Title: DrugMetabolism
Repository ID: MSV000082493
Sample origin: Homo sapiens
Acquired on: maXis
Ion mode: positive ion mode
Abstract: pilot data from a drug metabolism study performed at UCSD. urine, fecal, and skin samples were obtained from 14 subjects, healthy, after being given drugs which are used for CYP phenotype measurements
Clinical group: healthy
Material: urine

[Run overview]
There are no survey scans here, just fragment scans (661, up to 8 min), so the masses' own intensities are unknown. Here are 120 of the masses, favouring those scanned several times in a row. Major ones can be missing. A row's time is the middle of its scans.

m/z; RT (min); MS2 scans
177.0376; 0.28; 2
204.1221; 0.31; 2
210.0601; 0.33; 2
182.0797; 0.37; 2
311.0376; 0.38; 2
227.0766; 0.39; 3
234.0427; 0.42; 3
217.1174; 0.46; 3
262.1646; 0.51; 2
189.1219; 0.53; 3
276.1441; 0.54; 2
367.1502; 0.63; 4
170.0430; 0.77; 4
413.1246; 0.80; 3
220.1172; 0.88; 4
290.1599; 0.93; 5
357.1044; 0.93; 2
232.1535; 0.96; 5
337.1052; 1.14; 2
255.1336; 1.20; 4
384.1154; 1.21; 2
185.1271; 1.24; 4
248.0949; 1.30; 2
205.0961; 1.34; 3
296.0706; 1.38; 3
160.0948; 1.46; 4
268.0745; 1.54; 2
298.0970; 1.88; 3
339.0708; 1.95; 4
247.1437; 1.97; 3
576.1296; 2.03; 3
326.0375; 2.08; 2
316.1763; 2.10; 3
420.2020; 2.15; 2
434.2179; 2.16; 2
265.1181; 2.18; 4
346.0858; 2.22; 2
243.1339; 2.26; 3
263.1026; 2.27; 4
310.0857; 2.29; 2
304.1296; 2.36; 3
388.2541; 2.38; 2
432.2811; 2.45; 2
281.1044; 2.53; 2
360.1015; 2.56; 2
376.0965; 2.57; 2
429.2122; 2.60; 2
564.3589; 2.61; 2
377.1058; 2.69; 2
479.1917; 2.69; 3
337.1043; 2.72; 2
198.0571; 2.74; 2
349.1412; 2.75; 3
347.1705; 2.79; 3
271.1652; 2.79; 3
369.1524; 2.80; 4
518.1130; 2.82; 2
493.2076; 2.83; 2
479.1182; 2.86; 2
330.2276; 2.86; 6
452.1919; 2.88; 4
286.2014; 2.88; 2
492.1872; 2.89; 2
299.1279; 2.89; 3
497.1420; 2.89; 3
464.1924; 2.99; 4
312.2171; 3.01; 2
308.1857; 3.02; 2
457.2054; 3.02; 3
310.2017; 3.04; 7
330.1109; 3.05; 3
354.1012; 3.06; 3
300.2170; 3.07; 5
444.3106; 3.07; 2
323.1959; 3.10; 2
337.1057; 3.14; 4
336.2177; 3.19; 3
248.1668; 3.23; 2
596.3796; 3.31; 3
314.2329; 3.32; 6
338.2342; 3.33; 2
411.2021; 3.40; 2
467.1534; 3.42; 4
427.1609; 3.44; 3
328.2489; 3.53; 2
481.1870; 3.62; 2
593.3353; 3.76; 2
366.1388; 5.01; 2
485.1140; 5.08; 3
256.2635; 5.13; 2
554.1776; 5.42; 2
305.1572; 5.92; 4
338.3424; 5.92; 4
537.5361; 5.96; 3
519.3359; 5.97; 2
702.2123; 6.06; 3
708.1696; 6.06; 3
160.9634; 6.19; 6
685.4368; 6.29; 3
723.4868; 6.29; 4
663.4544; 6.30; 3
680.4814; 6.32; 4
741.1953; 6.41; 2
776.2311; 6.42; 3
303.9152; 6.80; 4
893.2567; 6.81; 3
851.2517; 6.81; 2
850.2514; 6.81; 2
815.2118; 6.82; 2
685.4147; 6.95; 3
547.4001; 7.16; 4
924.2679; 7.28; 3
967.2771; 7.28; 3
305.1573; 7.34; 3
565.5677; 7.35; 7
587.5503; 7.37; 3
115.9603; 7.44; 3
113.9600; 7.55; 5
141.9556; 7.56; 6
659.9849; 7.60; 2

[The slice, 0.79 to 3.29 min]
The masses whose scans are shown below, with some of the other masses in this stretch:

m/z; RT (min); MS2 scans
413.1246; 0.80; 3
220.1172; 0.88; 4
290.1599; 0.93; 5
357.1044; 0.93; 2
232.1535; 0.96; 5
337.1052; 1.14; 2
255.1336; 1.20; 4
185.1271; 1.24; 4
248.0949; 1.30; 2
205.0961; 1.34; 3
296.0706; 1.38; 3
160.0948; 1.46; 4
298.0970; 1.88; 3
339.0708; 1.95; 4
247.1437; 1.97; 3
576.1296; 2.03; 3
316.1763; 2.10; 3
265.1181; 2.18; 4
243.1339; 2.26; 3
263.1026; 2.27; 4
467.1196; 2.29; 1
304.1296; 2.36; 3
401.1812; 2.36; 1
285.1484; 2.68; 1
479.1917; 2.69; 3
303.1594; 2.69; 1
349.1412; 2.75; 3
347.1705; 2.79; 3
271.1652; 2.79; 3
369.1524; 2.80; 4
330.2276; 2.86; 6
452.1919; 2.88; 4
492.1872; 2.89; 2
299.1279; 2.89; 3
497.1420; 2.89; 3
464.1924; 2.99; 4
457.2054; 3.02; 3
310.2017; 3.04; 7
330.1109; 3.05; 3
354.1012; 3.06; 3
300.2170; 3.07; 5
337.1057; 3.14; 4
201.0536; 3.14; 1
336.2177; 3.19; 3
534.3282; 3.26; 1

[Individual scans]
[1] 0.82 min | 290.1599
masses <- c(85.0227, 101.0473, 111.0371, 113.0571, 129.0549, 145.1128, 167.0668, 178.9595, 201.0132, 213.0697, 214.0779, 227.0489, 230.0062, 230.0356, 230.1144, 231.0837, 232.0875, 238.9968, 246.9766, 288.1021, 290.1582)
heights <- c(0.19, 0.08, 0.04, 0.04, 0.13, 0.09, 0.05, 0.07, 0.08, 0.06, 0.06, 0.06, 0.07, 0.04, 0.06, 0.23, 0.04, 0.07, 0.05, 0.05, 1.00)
Best ion formula, uncertain: C13H24NO6+. This scan alone may not settle the call.

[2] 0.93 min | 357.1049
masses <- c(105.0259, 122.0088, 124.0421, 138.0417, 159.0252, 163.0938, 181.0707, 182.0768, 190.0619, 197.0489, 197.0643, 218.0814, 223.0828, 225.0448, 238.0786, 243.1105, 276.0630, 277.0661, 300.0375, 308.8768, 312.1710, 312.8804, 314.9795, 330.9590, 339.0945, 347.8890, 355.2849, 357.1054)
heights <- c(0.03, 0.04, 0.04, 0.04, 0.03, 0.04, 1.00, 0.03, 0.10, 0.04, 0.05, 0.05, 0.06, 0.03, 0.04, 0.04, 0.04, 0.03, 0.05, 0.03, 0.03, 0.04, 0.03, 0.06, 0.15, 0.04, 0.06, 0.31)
Candidate ion formulas, none certain: C13H17N4O8+, score 0.15. Mass differences fit H2O to 339.0945, C6H8O6 to 181.0707.

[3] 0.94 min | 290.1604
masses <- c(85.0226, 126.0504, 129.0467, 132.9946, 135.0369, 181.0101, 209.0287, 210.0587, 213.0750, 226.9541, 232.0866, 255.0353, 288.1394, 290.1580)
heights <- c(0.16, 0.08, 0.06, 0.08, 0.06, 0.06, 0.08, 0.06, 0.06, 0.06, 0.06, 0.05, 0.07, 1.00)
Best ion formula, uncertain: C13H24NO6+. This scan alone may not settle the call.

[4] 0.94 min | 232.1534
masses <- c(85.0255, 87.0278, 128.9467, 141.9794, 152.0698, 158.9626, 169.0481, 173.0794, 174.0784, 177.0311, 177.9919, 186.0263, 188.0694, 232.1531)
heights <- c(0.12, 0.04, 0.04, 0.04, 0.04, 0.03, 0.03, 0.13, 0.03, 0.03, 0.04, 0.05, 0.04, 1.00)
Best ion formula, uncertain: C11H22NO4+.

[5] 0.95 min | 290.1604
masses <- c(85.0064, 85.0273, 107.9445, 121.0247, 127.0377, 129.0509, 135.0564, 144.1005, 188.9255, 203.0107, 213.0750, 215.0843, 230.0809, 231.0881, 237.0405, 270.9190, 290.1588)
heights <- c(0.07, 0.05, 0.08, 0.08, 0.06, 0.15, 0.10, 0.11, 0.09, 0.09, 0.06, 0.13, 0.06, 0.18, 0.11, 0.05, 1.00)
Composition C13H24NO6+; not identified further. This scan alone may not settle the call.

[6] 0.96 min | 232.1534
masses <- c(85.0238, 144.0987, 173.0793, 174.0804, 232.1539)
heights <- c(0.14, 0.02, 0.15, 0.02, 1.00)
Composition C11H22NO4+; not identified further.

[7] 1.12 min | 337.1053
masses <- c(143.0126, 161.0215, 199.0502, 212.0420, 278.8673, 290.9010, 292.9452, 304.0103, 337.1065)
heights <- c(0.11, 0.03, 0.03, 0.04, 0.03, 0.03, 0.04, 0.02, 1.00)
Likely Diethylene glycol dibenzoate, O=C(OCCOCCOC(=O)c1ccccc1)c1ccccc1 (C18H18O5, [M+Na]+). Another ion of the same compound would help confirm this.

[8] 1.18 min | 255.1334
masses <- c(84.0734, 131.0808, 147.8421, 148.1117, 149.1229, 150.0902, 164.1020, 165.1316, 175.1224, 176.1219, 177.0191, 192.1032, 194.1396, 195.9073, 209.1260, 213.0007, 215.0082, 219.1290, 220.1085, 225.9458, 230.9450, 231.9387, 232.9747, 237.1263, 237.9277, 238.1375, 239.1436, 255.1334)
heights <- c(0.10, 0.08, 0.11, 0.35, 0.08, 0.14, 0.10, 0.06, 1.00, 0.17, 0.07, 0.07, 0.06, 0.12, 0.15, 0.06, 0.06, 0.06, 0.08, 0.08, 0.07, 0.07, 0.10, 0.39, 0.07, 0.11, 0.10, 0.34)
[M+H]+ of C12H18N2O4; best candidate, uncertain: pyrraline, NC(CCCCn1c(C=O)ccc1CO)C(=O)O.
Peak assignments: 131.0808 C5H11N2O2+ loss of C7H8O2; 148.1117 C10H14N+ loss of C2H5NO4; 150.0902 C9H12NO+ loss of C3H7NO3; 175.1224 C11H15N2+ loss of CH4O4; 209.1260 C11H17N2O2+ loss of CH2O2; 255.1334 C12H19N2O4+ precursor
Candidates for C12H18N2O4 [M+H]+, with the chance of each: 0.51 pyrraline, NC(CCCCn1c(C=O)ccc1CO)C(=O)O; 0.49 none of these

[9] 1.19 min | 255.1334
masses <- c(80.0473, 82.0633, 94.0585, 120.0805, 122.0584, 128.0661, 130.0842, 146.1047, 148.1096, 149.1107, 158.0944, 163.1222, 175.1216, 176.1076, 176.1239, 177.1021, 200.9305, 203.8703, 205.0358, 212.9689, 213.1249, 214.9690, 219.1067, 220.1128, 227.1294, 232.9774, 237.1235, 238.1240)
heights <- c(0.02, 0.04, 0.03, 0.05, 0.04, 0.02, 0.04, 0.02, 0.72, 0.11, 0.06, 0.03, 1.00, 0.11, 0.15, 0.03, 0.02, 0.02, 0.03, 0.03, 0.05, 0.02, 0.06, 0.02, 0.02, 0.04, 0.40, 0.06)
[M+H]+ of C12H18N2O4; best candidate, uncertain: pyrraline, NC(CCCCn1c(C=O)ccc1CO)C(=O)O.
Peak assignments: 120.0805 C8H10N+ loss of C4H9NO4; 122.0584 C7H8NO+ loss of C5H11NO3; 158.0944 C11H12N+; 175.1216 C11H15N2+ loss of CH4O4; 176.1076 C11H14NO+ loss of CH5NO3; 237.1235 C12H17N2O3+ loss of H2O
Candidates for C12H18N2O4 [M+H]+, with the chance of each: 0.65 pyrraline, NC(CCCCn1c(C=O)ccc1CO)C(=O)O; 0.03 NCCCCC(C(=O)O)n1c(C=O)ccc1CO (in silico); 0.32 none of these

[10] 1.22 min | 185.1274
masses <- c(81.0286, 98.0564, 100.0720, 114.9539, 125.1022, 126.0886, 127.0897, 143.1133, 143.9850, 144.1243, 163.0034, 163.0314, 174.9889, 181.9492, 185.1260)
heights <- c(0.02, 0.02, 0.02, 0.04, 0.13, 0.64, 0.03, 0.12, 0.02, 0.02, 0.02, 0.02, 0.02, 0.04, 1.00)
Composition C9H17N2O2+; not identified further. This scan alone may not settle the call.

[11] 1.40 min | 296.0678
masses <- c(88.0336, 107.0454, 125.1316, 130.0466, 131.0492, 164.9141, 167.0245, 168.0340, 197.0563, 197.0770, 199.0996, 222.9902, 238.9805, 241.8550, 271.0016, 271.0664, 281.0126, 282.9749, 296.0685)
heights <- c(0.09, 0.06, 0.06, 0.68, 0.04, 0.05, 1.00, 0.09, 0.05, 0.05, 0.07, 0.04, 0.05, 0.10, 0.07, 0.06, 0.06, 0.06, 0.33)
Mass differences fit C5H7NO3 to 167.0245.

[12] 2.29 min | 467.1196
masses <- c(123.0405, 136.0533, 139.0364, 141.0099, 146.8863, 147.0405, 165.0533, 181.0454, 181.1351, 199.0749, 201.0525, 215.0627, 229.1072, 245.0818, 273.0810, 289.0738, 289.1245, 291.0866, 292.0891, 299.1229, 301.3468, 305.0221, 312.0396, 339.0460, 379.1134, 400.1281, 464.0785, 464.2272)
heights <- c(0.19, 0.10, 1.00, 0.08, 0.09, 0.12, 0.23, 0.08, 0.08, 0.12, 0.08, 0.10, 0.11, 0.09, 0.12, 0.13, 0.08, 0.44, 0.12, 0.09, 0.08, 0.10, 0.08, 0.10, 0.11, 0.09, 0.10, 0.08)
C21H23O12+; most likely C21H22O12 as [M+H]+. No structure assigned. Some main peaks are unassigned, so the spectrum may be mixed.

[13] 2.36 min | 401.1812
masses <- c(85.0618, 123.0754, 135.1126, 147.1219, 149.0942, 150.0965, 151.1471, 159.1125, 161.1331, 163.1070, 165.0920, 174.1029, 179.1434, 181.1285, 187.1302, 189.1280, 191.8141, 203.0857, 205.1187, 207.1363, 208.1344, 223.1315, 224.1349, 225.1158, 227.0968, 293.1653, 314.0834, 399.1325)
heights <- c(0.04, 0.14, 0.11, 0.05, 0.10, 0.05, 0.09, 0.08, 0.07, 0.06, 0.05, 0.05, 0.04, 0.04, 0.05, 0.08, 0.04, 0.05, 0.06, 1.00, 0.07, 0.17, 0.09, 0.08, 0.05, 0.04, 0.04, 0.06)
Best ion formula, uncertain: C19H29O9+.
Peak assignments: 149.0942 C10H13O+; 151.1471 C11H19+; 161.1331 C12H17+; 165.0920 C10H13O2+; 179.1434 C12H19O+; 187.1302 C10H19O3+; 189.1280 C13H17O+; 203.0857 C16H11+; 207.1363 C13H19O2+ loss of C6H10O7; 223.1315 C13H19O3+ loss of C6H10O6

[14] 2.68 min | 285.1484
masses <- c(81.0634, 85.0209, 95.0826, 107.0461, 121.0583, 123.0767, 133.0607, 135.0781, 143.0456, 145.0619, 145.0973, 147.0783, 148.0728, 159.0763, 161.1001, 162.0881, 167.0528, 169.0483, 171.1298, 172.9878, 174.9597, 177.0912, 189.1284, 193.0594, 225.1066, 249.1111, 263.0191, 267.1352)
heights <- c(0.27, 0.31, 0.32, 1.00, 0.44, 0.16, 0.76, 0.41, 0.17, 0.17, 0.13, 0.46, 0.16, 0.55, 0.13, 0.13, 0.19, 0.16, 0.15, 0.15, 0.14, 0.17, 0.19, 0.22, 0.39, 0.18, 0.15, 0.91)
Composition C18H21O3+; not identified further.

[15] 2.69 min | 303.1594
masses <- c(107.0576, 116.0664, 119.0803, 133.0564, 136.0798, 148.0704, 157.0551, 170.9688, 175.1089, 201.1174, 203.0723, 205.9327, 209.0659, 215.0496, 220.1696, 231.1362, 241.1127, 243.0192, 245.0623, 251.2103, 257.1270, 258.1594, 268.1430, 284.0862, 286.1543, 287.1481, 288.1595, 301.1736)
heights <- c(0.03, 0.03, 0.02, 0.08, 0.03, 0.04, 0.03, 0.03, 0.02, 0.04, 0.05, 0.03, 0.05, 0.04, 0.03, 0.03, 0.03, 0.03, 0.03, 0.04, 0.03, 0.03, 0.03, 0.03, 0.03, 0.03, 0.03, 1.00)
Best ion formula, uncertain: C18H23O4+. Another ion of the same compound would help confirm this. Some main peaks are unassigned, so the spectrum may be mixed.

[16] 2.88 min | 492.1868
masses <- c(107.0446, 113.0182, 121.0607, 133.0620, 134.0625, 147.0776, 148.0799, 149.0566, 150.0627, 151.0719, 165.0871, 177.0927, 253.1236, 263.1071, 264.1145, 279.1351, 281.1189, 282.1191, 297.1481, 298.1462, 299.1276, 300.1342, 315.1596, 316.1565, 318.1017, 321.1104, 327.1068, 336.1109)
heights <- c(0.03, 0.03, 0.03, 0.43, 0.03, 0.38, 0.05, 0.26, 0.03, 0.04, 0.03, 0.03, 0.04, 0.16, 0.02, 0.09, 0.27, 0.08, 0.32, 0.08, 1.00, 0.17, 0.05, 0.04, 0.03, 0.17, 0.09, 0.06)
Best ion formula, uncertain: C24H30NO10+.
Peak assignments: 253.1236 C17H17O2+; 263.1071 C18H15O2+; 279.1351 C19H19O2+; 282.1191 C10H20NO8+; 297.1481 C19H21O3+ loss of C5H9NO7; 299.1276 C18H19O4+ loss of C6H11NO6; 315.1596 C19H23O4+ loss of C5H7NO6; 327.1068 C15H19O8+ loss of C9H11NO2

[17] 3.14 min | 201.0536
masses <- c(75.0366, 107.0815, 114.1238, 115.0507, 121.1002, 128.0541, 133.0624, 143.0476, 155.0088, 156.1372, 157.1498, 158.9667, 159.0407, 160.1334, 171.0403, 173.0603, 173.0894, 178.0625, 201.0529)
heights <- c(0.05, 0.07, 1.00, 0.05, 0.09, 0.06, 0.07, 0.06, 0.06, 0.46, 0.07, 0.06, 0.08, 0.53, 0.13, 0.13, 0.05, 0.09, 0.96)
Best ion formula, uncertain: C12H9O3+. This scan alone may not settle the call. Some main peaks are unassigned, so the spectrum may be mixed.

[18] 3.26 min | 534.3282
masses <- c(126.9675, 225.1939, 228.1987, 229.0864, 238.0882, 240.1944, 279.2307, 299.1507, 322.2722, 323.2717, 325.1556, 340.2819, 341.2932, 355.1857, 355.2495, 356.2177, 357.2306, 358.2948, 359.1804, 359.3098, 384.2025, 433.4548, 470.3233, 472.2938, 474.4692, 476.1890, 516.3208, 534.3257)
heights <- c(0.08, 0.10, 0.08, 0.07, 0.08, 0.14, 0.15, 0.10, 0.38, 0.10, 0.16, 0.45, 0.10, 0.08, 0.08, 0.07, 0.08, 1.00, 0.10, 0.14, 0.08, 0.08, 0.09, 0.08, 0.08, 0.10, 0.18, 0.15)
Mass differences fit C6H8O6 to 358.2948.

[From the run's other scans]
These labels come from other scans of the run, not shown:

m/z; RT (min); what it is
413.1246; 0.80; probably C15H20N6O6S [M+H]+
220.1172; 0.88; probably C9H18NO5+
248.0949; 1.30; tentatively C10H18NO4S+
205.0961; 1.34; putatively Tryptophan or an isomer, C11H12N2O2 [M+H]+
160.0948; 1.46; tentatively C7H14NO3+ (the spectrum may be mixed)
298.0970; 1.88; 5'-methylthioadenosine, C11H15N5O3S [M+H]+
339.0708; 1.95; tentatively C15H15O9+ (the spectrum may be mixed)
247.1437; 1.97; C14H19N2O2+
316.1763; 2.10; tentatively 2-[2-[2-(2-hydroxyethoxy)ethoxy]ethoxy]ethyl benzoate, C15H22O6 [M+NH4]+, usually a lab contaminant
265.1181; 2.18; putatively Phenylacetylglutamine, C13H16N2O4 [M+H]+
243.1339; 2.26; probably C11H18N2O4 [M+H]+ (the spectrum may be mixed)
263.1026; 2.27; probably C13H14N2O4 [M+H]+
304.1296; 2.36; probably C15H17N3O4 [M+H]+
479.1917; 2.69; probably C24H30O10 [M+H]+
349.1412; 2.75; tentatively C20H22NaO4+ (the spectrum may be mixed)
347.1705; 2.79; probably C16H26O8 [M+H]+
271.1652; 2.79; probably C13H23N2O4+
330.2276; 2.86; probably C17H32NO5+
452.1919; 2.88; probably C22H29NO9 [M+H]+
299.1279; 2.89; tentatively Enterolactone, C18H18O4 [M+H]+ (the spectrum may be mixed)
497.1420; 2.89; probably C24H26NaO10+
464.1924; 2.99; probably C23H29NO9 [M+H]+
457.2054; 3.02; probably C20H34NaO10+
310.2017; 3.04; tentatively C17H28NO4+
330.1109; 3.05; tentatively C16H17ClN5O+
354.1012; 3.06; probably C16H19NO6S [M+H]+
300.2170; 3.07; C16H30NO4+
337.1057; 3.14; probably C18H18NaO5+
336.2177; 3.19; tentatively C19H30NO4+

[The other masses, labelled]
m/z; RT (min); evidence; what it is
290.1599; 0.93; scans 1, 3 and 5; tentatively C13H24NO6+
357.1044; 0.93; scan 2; no label
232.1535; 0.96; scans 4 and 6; tentatively C11H22NO4+
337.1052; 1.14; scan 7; likely Diethylene glycol dibenzoate, C18H18O5 [M+Na]+, usually a lab contaminant
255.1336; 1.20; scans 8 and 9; tentatively pyrraline, C12H18N2O4 [M+H]+
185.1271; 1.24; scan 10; probably C9H17N2O2+
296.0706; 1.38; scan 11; no label
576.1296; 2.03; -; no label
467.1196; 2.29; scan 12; probably C21H22O12 [M+H]+ (the spectrum may be mixed)
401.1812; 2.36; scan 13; tentatively C19H29O9+
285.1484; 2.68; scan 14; probably C18H21O3+
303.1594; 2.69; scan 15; tentatively C18H23O4+ (the spectrum may be mixed)
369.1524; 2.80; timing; probably [M+Na]+ of the molecule that gives 347.1705 (C16H26O8)
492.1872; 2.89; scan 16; tentatively C24H30NO10+
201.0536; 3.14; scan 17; tentatively C12H9O3+ (the spectrum may be mixed)
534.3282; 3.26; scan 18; no label

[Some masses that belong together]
- At 2.79 min, 2 masses probably come from one molecule, C16H26O8: 347.1705 [M+H]+ and 369.1524 [M+Na]+.